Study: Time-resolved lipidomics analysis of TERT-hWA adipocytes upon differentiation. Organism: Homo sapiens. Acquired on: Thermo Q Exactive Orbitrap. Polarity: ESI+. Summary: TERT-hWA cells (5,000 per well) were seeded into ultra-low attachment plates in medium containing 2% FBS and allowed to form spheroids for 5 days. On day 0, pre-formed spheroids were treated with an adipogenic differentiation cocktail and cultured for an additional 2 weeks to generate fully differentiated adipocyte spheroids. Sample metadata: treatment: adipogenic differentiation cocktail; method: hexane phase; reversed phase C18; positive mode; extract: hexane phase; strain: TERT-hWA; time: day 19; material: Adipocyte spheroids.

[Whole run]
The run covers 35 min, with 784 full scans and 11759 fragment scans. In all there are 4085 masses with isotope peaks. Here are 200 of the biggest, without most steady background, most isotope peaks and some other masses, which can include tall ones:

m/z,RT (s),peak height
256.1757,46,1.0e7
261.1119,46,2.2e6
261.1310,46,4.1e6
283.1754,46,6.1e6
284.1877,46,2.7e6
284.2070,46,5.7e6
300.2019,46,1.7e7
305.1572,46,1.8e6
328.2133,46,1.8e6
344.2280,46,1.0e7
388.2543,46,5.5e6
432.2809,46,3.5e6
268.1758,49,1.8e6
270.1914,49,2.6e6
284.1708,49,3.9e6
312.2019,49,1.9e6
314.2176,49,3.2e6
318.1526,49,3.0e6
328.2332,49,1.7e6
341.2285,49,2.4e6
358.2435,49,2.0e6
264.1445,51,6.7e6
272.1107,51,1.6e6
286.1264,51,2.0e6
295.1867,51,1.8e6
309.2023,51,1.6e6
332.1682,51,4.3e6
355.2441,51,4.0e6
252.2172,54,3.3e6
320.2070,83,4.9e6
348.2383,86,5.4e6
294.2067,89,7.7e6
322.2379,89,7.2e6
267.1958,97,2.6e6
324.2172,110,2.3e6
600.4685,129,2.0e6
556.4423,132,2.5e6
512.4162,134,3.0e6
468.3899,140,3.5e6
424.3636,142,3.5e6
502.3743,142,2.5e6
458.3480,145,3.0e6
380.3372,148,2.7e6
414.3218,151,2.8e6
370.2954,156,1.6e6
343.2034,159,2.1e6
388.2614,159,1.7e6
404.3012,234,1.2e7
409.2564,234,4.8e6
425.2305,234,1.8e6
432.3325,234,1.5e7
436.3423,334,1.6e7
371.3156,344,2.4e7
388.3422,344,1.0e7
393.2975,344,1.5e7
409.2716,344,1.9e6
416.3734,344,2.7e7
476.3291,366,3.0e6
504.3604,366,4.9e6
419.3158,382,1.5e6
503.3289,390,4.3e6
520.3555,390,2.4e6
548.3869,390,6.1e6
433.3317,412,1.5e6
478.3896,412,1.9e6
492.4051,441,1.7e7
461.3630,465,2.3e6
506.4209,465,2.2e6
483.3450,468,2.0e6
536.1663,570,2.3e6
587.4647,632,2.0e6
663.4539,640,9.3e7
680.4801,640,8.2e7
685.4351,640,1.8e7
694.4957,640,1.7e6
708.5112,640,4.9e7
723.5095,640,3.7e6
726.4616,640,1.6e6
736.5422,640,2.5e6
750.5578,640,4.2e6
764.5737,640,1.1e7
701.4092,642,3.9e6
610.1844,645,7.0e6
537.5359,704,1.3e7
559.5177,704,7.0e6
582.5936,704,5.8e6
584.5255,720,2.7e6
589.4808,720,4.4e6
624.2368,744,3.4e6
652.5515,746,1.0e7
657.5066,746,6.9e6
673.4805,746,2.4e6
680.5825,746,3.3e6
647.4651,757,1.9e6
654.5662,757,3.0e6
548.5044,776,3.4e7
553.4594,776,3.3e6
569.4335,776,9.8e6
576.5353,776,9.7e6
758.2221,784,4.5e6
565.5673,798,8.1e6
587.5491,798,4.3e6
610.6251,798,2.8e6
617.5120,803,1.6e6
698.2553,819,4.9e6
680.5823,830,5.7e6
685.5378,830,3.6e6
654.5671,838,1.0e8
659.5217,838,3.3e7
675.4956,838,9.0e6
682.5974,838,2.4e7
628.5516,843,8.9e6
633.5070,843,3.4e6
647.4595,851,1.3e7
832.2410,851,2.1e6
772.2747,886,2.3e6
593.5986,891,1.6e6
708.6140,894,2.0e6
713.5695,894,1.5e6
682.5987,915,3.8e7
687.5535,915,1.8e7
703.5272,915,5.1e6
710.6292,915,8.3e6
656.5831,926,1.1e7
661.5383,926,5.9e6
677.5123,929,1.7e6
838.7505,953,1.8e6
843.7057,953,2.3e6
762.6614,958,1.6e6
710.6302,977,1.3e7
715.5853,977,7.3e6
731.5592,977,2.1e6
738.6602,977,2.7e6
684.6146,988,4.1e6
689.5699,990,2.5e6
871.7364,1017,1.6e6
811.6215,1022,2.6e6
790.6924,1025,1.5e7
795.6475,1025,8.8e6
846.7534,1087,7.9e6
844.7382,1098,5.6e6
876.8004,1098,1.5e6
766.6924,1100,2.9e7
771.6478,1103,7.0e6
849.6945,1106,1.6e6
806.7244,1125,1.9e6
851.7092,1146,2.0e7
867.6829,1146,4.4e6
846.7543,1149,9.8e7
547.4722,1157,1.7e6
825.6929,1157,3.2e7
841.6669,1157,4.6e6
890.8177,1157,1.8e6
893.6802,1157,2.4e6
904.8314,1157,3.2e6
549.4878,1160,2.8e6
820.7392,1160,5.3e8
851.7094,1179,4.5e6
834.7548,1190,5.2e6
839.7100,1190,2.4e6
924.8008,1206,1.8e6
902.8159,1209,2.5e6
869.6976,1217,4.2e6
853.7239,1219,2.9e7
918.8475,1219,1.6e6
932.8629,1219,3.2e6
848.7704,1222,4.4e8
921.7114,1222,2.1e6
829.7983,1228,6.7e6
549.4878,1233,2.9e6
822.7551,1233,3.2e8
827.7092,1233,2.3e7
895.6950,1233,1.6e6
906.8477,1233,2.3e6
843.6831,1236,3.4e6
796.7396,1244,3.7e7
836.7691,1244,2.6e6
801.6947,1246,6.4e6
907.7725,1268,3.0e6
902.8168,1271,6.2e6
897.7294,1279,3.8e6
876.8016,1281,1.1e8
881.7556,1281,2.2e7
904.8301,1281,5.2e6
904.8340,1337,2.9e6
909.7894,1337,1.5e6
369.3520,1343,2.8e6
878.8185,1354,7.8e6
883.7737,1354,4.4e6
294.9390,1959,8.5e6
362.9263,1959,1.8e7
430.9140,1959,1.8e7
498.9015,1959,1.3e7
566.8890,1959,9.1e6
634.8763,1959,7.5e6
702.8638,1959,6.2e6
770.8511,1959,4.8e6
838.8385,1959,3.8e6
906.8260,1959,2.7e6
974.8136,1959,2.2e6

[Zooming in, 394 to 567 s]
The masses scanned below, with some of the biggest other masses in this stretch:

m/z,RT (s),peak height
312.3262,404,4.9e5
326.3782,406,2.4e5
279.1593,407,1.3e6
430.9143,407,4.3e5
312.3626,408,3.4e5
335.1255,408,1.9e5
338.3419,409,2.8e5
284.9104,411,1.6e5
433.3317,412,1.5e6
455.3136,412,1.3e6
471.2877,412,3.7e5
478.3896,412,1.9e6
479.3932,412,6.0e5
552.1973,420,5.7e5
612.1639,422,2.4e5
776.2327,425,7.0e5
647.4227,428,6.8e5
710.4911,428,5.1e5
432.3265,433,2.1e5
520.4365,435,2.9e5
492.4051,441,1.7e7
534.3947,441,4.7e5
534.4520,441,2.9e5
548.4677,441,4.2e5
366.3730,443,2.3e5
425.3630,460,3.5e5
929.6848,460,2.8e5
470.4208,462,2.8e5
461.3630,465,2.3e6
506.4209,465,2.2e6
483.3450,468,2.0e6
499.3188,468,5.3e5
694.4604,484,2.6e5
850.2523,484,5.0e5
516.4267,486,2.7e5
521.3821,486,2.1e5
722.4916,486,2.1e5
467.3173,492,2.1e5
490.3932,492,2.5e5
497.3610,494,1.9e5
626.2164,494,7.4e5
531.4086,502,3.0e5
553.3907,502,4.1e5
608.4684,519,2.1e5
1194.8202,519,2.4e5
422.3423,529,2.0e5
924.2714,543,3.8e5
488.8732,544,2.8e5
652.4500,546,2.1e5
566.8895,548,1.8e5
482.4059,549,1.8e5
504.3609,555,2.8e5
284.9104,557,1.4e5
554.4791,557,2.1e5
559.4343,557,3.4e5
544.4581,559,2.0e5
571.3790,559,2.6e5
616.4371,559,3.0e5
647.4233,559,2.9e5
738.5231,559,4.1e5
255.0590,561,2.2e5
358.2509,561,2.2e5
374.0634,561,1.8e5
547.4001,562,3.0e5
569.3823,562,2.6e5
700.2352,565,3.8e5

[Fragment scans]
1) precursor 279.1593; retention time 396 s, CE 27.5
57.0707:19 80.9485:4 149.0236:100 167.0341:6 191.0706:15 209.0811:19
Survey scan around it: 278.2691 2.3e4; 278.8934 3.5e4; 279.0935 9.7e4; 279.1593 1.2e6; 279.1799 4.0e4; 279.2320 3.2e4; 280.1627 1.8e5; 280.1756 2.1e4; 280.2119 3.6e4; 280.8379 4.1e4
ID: Ion C16H23O4+, likely [M+H]+ of C16H22O4; structure open. (p = 0.96). Class: Benzene and substituted derivatives.
Annotated peaks: m/z 209.0811 C11H13O4+ (C5H10 lost); m/z 191.0706 C11H11O3+ (C5H12O lost); m/z 167.0341 C8H7O4+; m/z 149.0236 C8H5O3+; m/z 57.0707 C4H9+
Candidates for C16H22O4 [M+H]+, with the chance of each: 2-O-pentan-2-yl 1-O-propyl benzene-1,2-dicarboxylate, CCCOC(=O)c1ccccc1C(=O)OC(C)CCC, p=6%; Dibutyl phthalate, CCCCOC(=O)c1ccccc1C(=O)OCCCC, p=4%; Diisobutyl phthalate, CC(C)COC(=O)c1ccccc1C(=O)OCC(C)C, p=3%; other, p=87%

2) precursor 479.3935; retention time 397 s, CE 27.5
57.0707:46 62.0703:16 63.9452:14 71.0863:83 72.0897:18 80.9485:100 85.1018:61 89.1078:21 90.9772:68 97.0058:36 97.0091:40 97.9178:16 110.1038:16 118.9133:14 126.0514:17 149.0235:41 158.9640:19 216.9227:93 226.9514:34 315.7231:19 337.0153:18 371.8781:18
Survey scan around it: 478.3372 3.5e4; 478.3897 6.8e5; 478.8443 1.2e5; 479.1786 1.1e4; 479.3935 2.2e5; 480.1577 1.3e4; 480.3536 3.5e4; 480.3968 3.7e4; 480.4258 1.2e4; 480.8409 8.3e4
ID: Ion formula probably C29H52NO4+. What was isolated is the M+1 isotope of that ion.

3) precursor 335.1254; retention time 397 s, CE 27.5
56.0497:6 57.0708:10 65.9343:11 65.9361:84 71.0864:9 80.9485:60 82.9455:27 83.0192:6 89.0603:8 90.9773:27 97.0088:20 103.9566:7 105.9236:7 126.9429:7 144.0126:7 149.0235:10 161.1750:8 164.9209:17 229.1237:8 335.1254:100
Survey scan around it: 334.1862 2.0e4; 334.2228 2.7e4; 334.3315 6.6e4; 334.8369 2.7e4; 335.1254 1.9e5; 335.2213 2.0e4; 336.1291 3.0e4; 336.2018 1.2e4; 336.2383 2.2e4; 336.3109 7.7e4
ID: Composition C19H20NaO4+; not identified further. This ion alone may not settle the call. Much of the strong signal is not assigned to this ion.

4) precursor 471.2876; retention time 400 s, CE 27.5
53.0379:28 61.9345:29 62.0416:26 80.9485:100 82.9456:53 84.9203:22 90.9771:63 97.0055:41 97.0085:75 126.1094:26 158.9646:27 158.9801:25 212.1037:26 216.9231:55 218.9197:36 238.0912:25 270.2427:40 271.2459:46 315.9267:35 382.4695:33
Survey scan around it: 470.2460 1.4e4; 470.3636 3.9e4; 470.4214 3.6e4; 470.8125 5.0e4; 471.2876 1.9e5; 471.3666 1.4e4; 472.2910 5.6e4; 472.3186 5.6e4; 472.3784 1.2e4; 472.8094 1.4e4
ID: Composition C27H44KO4+; not identified further. This ion alone may not settle the call. Much of the strong signal is not assigned to this ion.

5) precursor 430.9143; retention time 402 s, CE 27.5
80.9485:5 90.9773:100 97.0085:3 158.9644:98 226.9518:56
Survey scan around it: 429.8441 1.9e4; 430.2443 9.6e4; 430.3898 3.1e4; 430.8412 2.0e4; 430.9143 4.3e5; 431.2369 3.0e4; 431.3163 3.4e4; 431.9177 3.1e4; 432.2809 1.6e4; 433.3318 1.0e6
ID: Reads as salt cluster ion. (p = 0.84)

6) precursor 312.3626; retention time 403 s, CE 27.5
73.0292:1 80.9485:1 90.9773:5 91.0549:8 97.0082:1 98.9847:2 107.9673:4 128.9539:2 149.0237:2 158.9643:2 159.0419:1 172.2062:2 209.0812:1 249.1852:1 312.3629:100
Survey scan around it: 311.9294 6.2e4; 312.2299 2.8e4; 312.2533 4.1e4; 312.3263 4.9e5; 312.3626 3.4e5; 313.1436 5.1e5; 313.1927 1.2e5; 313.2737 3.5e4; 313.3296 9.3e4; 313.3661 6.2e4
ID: By mass alone: 172.2062 C11H26N+, 91.0549 C7H7+, 73.0292 C3H5O2+. Possible markers: 91.0549 (benzyl or tropylium). The spectrum may be mixed.

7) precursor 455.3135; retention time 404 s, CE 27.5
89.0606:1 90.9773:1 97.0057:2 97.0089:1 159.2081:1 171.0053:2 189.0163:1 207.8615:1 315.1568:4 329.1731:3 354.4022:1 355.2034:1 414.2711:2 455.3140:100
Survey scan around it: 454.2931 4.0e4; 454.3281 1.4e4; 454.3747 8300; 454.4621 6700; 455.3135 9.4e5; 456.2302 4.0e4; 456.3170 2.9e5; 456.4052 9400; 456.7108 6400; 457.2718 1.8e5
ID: Elutes with scan 4, and together they fit one molecule, C27H44O4, as [M+K]+ there and [M+Na]+ here. [M+Na]+ of C27H44O4; a weak lead is 2-O-decyl 1-O-nonyl benzene-1,2-dicarboxylate, CCCCCCCCCCOC(=O)c1ccccc1C(=O)OCCCCCCCCC or something close to it. (p = 0.51). Class: Benzene and substituted derivatives.
Annotated peaks: m/z 455.3140 precursor; m/z 329.1731 C18H26NaO4+; m/z 315.1568 C17H24NaO4+; m/z 189.0163 C8H6NaO4+
Candidates for C27H44O4 [M+Na]+, with the chance of each: 2-O-decyl 1-O-nonyl benzene-1,2-dicarboxylate, CCCCCCCCCCOC(=O)c1ccccc1C(=O)OCCCCCCCCC, p=34%; CC(C)CCCCCCCOC(=O)c1ccccc1C(=O)OCCCCCCC(C)C, p=11%; 2-O-(8-methylnonyl) 1-O-nonyl benzene-1,2-dicarboxylate, CCCCCCCCCOC(=O)c1ccccc1C(=O)OCCCCCCCC(C)C, p=8%; 1-O-decyl 2-O-(7-methyloctyl) benzene-1,2-dicarboxylate, CCCCCCCCCCOC(=O)c1ccccc1C(=O)OCCCCCCC(C)C, p=5%; other, p=42%

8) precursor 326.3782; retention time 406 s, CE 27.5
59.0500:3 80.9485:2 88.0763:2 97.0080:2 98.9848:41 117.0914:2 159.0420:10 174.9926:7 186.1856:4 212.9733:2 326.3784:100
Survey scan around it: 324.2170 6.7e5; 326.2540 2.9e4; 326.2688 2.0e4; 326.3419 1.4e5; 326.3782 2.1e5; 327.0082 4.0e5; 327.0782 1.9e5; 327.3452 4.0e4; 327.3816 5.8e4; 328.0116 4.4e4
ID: Ion formula probably C22H48N+. This spectrum alone may not be enough to confirm it. The spectrum may be mixed.

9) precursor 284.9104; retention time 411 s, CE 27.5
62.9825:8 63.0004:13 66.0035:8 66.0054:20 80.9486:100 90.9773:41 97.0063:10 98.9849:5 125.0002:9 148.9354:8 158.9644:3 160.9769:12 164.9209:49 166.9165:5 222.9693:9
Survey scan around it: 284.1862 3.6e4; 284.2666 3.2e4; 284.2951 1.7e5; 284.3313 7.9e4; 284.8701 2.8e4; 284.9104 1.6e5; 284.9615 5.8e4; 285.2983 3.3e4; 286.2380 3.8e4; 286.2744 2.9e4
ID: Reads as inorganic or metal-containing ion. (p = 0.80) The spectrum may be mixed.

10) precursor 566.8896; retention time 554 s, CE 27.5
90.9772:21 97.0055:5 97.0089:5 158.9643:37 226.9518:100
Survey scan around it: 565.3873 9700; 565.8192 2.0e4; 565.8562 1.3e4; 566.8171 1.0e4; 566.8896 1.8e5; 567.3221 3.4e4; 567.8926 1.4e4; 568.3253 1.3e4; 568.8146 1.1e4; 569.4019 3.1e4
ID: Reads as salt cluster ion. (p = 0.80)

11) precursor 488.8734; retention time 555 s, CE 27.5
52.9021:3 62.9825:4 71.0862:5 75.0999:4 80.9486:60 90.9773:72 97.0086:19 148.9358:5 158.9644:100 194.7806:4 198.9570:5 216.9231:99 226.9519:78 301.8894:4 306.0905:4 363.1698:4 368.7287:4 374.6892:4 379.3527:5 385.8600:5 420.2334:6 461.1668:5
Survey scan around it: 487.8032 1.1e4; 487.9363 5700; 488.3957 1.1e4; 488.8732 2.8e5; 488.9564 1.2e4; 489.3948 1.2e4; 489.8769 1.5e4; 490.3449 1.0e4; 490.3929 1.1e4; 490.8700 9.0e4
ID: Reads as inorganic or metal-containing ion. (p = 0.80)

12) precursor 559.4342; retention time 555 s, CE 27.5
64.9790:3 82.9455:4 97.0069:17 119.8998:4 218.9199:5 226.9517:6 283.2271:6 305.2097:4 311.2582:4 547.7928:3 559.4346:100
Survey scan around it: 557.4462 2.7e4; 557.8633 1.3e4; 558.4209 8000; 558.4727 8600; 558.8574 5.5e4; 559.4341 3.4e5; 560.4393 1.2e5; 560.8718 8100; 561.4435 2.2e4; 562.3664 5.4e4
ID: Ion formula probably C33H60NaO5+. This scan alone may not settle the call.

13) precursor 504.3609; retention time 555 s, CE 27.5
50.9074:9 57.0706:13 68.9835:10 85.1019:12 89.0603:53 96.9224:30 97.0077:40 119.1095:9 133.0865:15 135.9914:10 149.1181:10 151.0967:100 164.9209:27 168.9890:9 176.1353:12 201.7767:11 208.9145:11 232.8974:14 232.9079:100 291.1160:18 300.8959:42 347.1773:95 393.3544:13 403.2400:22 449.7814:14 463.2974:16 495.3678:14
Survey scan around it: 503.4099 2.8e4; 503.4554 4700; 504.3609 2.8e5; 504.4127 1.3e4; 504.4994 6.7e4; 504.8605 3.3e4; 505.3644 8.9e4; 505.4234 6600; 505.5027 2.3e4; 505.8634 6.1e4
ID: By mass alone: 149.1181 C7H17O3+, 133.0865 C6H13O3+, 89.0603 C4H9O2+, 85.1019 C6H13+. Possible markers: 133.0865 (polyethylene glycol unit), 89.0603 (polyethylene glycol unit).

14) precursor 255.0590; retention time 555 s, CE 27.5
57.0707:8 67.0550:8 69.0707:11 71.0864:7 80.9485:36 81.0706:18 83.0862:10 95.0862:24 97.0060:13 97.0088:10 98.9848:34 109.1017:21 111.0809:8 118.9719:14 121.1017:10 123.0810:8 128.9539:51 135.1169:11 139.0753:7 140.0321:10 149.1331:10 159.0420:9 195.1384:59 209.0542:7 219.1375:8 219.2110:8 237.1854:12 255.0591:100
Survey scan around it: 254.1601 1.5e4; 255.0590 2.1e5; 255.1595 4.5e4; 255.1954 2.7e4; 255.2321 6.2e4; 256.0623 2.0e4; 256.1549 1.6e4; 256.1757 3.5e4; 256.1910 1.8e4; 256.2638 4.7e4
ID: Losses from the precursor: CH2O2 to 209.0542.

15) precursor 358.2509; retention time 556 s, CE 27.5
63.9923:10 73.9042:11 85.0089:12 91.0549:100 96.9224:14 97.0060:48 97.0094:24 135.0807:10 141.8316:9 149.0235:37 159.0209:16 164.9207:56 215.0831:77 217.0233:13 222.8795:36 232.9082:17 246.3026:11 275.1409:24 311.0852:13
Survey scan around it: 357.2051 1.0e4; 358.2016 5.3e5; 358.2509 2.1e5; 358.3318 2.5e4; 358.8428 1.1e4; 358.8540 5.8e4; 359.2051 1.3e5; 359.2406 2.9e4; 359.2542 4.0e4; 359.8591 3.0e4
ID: By mass alone: 135.0807 C9H11O+, 91.0549 C7H7+. Possible markers: 91.0549 (benzyl or tropylium). The spectrum may be mixed.

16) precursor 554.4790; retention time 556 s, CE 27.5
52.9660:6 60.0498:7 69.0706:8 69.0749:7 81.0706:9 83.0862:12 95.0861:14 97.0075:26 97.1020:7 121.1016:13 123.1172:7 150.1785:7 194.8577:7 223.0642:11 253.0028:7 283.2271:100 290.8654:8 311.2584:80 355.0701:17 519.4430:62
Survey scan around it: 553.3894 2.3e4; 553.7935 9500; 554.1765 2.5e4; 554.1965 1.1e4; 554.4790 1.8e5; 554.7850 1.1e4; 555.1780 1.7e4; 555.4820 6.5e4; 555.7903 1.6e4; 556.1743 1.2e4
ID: diacylglycerol; DG 14:1_16:1; C33H60O5; [M+NH4]+. Chain lengths come from the fragments; sn-positions and double-bond positions are open.
Annotated peaks: m/z 519.4430 C33H59O4+ (H2O + NH3 lost); m/z 311.2584 C19H35O3+; m/z 283.2271 C17H31O3+; m/z 123.1172 C9H15+; m/z 121.1016 C9H13+; m/z 97.1020 C7H13+; m/z 95.0861 C7H11+; m/z 83.0862 C6H11+; m/z 81.0706 C6H9+; m/z 69.0706 C5H9+

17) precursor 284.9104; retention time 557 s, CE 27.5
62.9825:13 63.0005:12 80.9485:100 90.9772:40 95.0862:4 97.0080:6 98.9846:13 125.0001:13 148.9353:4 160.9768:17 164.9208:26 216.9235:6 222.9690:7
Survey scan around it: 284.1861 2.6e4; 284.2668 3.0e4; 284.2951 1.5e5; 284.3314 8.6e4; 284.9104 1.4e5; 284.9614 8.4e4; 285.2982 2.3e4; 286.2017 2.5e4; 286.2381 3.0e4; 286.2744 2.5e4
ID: Reads as inorganic or metal-containing ion. (p = 0.80) The spectrum may be mixed.

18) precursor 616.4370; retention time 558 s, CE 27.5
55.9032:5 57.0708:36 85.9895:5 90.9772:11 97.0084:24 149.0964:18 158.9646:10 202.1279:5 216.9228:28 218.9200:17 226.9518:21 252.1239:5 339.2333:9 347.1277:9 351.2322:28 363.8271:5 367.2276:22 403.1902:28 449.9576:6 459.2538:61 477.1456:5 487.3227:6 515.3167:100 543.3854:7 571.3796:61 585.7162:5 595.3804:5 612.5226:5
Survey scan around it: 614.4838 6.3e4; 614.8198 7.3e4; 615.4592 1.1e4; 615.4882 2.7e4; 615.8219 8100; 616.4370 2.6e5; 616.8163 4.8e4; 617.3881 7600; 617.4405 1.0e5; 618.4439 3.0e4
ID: Losses from the precursor: C2H7N to 571.3796. By mass alone: 149.0964 C10H13O+.

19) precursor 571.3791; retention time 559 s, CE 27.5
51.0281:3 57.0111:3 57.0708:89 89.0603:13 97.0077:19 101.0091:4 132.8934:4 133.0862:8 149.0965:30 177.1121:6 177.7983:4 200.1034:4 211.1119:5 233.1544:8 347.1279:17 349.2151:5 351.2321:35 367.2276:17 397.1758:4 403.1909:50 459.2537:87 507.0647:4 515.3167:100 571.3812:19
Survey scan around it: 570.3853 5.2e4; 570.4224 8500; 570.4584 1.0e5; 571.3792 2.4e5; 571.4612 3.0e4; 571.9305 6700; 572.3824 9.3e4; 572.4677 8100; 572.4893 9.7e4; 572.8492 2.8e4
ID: Ion formula probably C33H54NaO6+. What was isolated is the M+2 isotope of that ion.

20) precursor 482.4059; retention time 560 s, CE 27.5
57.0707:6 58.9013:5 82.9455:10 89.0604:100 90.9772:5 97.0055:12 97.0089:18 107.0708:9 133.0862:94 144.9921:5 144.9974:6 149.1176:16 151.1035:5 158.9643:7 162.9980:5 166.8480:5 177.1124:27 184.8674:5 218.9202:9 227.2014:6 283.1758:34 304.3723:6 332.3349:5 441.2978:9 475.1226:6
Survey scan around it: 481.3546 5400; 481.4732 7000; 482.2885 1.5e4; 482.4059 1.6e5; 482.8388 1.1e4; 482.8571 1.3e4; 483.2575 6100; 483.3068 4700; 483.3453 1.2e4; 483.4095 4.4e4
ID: Ion C25H56NO7+, likely [M+NH4]+ of C25H52O7; structure open. (p = 0.88).
Annotated peaks: m/z 283.1758 C12H27O7+; m/z 227.2014 C14H27O2+; m/z 149.1176 C7H17O3+; m/z 107.0708 C4H11O3+; m/z 57.0707 C4H9+
Candidates for C25H52O7 [M+NH4]+, with the chance of each: CCCCCCCCCCCCCOCCOCCOCCOCCOCCOCCO, p=27%; CCCCCCCCCCCC(C)OCCOCCOCCOCCOCCOCCO (in silico), p=8%; other, p=65%

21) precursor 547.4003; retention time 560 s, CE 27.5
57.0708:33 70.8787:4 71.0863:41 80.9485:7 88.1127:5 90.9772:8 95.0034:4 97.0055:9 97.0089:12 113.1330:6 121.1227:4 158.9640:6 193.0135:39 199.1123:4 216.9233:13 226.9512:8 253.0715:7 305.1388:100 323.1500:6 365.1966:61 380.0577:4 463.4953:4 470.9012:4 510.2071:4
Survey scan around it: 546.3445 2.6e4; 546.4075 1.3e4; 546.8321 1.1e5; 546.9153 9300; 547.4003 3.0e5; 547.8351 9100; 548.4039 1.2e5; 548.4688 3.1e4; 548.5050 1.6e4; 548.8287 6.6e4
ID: [M+H]+ of C33H54O6; a weak lead is trioctyl benzene-1,2,4-tricarboxylate, CCCCCCCCOC(=O)c1ccc(C(=O)OCCCCCCCC)c(C(=O)OCCCCCCCC)c1 or something close to it. (p = 0.51).
Annotated peaks: m/z 365.1966 C20H29O6+; m/z 323.1500 C17H23O6+; m/z 305.1388 C17H21O5+; m/z 253.0715 C12H13O6+; m/z 193.0135 C9H5O5+; m/z 113.1330 C8H17+; m/z 71.0863 C5H11+; m/z 57.0708 C4H9+
Candidates for C33H54O6 [M+H]+, with the chance of each: Tris(2-ethylhexyl)trimellitate, CCCCC(CC)COC(=O)c1ccc(C(=O)OCC(CC)CCCC)c(C(=O)OCC(CC)CCCC)c1, p=17%; trioctyl benzene-1,2,4-tricarboxylate, CCCCCCCCOC(=O)c1ccc(C(=O)OCCCCCCCC)c(C(=O)OCCCCCCCC)c1, p=17%; tris(6-methylheptyl) benzene-1,2,4-tricarboxylate, CC(C)CCCCCOC(=O)c1ccc(C(=O)OCCCCCC(C)C)c(C(=O)OCCCCCC(C)C)c1, p=11%; other, p=55%

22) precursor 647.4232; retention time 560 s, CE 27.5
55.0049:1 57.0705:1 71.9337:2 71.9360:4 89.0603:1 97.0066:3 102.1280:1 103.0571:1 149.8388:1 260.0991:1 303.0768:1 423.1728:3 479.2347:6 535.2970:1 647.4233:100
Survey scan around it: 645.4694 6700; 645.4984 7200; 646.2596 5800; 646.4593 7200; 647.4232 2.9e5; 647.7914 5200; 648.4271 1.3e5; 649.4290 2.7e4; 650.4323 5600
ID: By mass alone: 102.1280 C6H16N+, 89.0603 C4H9O2+, 57.0705 C4H9+.

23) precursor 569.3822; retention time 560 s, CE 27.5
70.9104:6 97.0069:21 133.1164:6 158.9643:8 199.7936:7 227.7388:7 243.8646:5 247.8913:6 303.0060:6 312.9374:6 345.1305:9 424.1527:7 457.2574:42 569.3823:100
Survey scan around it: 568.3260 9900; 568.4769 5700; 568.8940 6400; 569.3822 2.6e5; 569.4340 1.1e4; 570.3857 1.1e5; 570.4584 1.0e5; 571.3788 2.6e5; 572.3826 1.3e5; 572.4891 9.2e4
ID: Appears at about the same time as scan 21, and the two masses fit one molecule, C33H54O6, as [M+H]+ there and [M+Na]+ here. That would make the ion C33H54NaO6+.

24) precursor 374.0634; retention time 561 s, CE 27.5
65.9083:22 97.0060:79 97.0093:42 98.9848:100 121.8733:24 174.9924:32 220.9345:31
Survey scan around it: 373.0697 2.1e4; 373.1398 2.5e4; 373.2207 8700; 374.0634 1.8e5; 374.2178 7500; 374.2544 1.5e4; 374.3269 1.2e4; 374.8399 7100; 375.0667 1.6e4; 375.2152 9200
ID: Reads as inorganic or metal-containing ion. This scan alone may not settle the call. (p = 0.78)

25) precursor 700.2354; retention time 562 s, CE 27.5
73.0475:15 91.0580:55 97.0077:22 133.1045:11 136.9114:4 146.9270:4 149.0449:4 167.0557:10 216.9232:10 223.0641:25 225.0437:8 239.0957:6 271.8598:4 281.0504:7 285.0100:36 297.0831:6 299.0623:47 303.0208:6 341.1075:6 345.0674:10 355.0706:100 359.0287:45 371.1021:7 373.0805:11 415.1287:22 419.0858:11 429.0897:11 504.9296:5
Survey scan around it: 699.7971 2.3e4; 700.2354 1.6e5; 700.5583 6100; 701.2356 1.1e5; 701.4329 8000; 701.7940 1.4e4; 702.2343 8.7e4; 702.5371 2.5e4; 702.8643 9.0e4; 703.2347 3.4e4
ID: Reads as siloxane background ion. (p = 0.95)

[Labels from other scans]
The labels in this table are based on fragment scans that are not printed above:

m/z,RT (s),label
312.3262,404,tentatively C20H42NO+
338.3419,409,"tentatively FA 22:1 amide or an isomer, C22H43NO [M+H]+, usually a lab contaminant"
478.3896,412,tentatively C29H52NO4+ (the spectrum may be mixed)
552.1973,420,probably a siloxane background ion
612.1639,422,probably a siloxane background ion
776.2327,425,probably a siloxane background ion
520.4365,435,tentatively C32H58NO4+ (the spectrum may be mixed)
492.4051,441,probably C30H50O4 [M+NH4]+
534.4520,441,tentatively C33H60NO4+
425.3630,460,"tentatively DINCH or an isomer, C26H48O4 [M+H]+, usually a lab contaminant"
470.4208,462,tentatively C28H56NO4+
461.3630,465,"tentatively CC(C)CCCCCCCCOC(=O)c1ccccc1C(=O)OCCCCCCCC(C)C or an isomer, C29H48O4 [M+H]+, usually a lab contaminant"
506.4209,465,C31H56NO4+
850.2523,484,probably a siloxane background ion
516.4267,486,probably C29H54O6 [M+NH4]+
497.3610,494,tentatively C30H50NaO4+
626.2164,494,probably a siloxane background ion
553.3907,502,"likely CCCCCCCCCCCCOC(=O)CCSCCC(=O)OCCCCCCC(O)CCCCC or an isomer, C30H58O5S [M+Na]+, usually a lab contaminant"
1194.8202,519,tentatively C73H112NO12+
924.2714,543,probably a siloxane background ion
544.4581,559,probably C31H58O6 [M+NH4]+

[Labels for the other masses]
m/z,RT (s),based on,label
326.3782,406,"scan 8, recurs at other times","tentatively C22H48N+ (the spectrum may be mixed) (perhaps background, or a peak's tail)"
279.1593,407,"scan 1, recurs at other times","probably C16H22O4 [M+H]+ (perhaps background, or a peak's tail)"
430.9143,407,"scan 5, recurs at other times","probably a salt cluster ion (perhaps background, or a peak's tail)"
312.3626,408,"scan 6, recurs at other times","unlabelled (perhaps background, or a peak's tail)"
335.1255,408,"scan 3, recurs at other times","probably C19H20NaO4+ (the spectrum may be mixed) (perhaps background, or a peak's tail)"
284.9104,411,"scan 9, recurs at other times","probably an inorganic or metal-containing ion (perhaps background, or a peak's tail)"
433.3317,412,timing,"probably [M+H]+ of the molecule that gives 455.3136 (C27H44O4), usually a lab contaminant"
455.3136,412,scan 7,"tentatively 2-O-decyl 1-O-nonyl benzene-1,2-dicarboxylate or an isomer, C27H44O4 [M+Na]+, usually a lab contaminant"
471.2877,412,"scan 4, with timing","probably [M+K]+ of the molecule that gives 455.3136 (C27H44O4), usually a lab contaminant"
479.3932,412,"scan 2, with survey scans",probably an isotope peak of 478.3896
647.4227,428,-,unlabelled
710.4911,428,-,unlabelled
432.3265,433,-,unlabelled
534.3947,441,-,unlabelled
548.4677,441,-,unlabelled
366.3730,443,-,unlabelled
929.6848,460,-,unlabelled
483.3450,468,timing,"probably [M+Na]+ of the molecule that gives 461.3630 (C29H48O4), usually a lab contaminant"
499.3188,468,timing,"probably [M+K]+ of the molecule that gives 461.3630 (C29H48O4), usually a lab contaminant"
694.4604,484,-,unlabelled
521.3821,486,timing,probably [M+Na]+ of the molecule that gives 516.4267 (C29H54O6)
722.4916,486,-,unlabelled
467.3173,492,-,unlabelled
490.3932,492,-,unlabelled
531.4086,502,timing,"probably [M+H]+ of the molecule that gives 553.3907 (likely CCCCCCCCCCCCOC(=O)CCSCCC(=O)OCCCCCCC(O)CCCCC or an isomer), usually a lab contaminant"
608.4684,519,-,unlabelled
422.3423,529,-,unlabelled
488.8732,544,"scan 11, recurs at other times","probably an inorganic or metal-containing ion (perhaps background, or a peak's tail)"
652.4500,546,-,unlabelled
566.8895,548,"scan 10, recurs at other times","probably a salt cluster ion (perhaps background, or a peak's tail)"
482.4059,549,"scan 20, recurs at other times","probably C25H52O7 [M+NH4]+ (perhaps background, or a peak's tail)"
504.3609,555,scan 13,unlabelled
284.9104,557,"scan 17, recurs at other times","probably an inorganic or metal-containing ion (perhaps background, or a peak's tail)"
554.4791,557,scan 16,"DG 14:1_16:1, C33H60O5 [M+NH4]+"
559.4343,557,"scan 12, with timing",probably [M+Na]+ of the molecule that gives 554.4791 (DG 14:1_16:1)
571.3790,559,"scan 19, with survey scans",probably an isotope peak of 569.3823
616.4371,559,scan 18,unlabelled
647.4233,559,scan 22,unlabelled
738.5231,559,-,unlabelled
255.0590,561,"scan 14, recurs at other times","unlabelled (perhaps background, or a peak's tail)"
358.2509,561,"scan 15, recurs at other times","unlabelled (perhaps background, or a peak's tail)"
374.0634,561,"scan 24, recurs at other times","probably an inorganic or metal-containing ion (perhaps background, or a peak's tail)"
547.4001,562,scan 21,"tentatively trioctyl benzene-1,2,4-tricarboxylate or an isomer, C33H54O6 [M+H]+, usually a lab contaminant"
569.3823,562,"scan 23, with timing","probably [M+Na]+ of the molecule that gives 547.4001 (tentatively trioctyl benzene-1,2,4-tricarboxylate or an isomer), usually a lab contaminant"
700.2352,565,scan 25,probably a siloxane background ion

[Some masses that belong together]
- At 412 s, 3 masses probably come from one molecule, tentatively 2-O-decyl 1-O-nonyl benzene-1,2-dicarboxylate or an isomer (C27H44O4), usually a lab contaminant: 455.3136 [M+Na]+, 433.3317 [M+H]+ and 471.2877 [M+K]+.
- At 465 s, 3 masses probably come from one molecule, tentatively CC(C)CCCCCCCCOC(=O)c1ccccc1C(=O)OCCCCCCCC(C)C or an isomer (C29H48O4), usually a lab contaminant: 461.3630 [M+H]+, 483.3450 [M+Na]+ and 499.3188 [M+K]+.
- At 486 s, 2 masses probably come from one molecule, C29H54O6: 516.4267 [M+NH4]+ and 521.3821 [M+Na]+.
- At 502 s, 2 masses probably come from one molecule, likely CCCCCCCCCCCCOC(=O)CCSCCC(=O)OCCCCCCC(O)CCCCC or an isomer (C30H58O5S), usually a lab contaminant: 553.3907 [M+Na]+ and 531.4086 [M+H]+.
- At 557 s, 2 masses probably come from one molecule, DG 14:1_16:1 (C33H60O5): 554.4791 [M+NH4]+ and 559.4343 [M+Na]+.
- At 562 s, 2 masses probably come from one molecule, tentatively trioctyl benzene-1,2,4-tricarboxylate or an isomer (C33H54O6), usually a lab contaminant: 547.4001 [M+H]+ and 569.3823 [M+Na]+.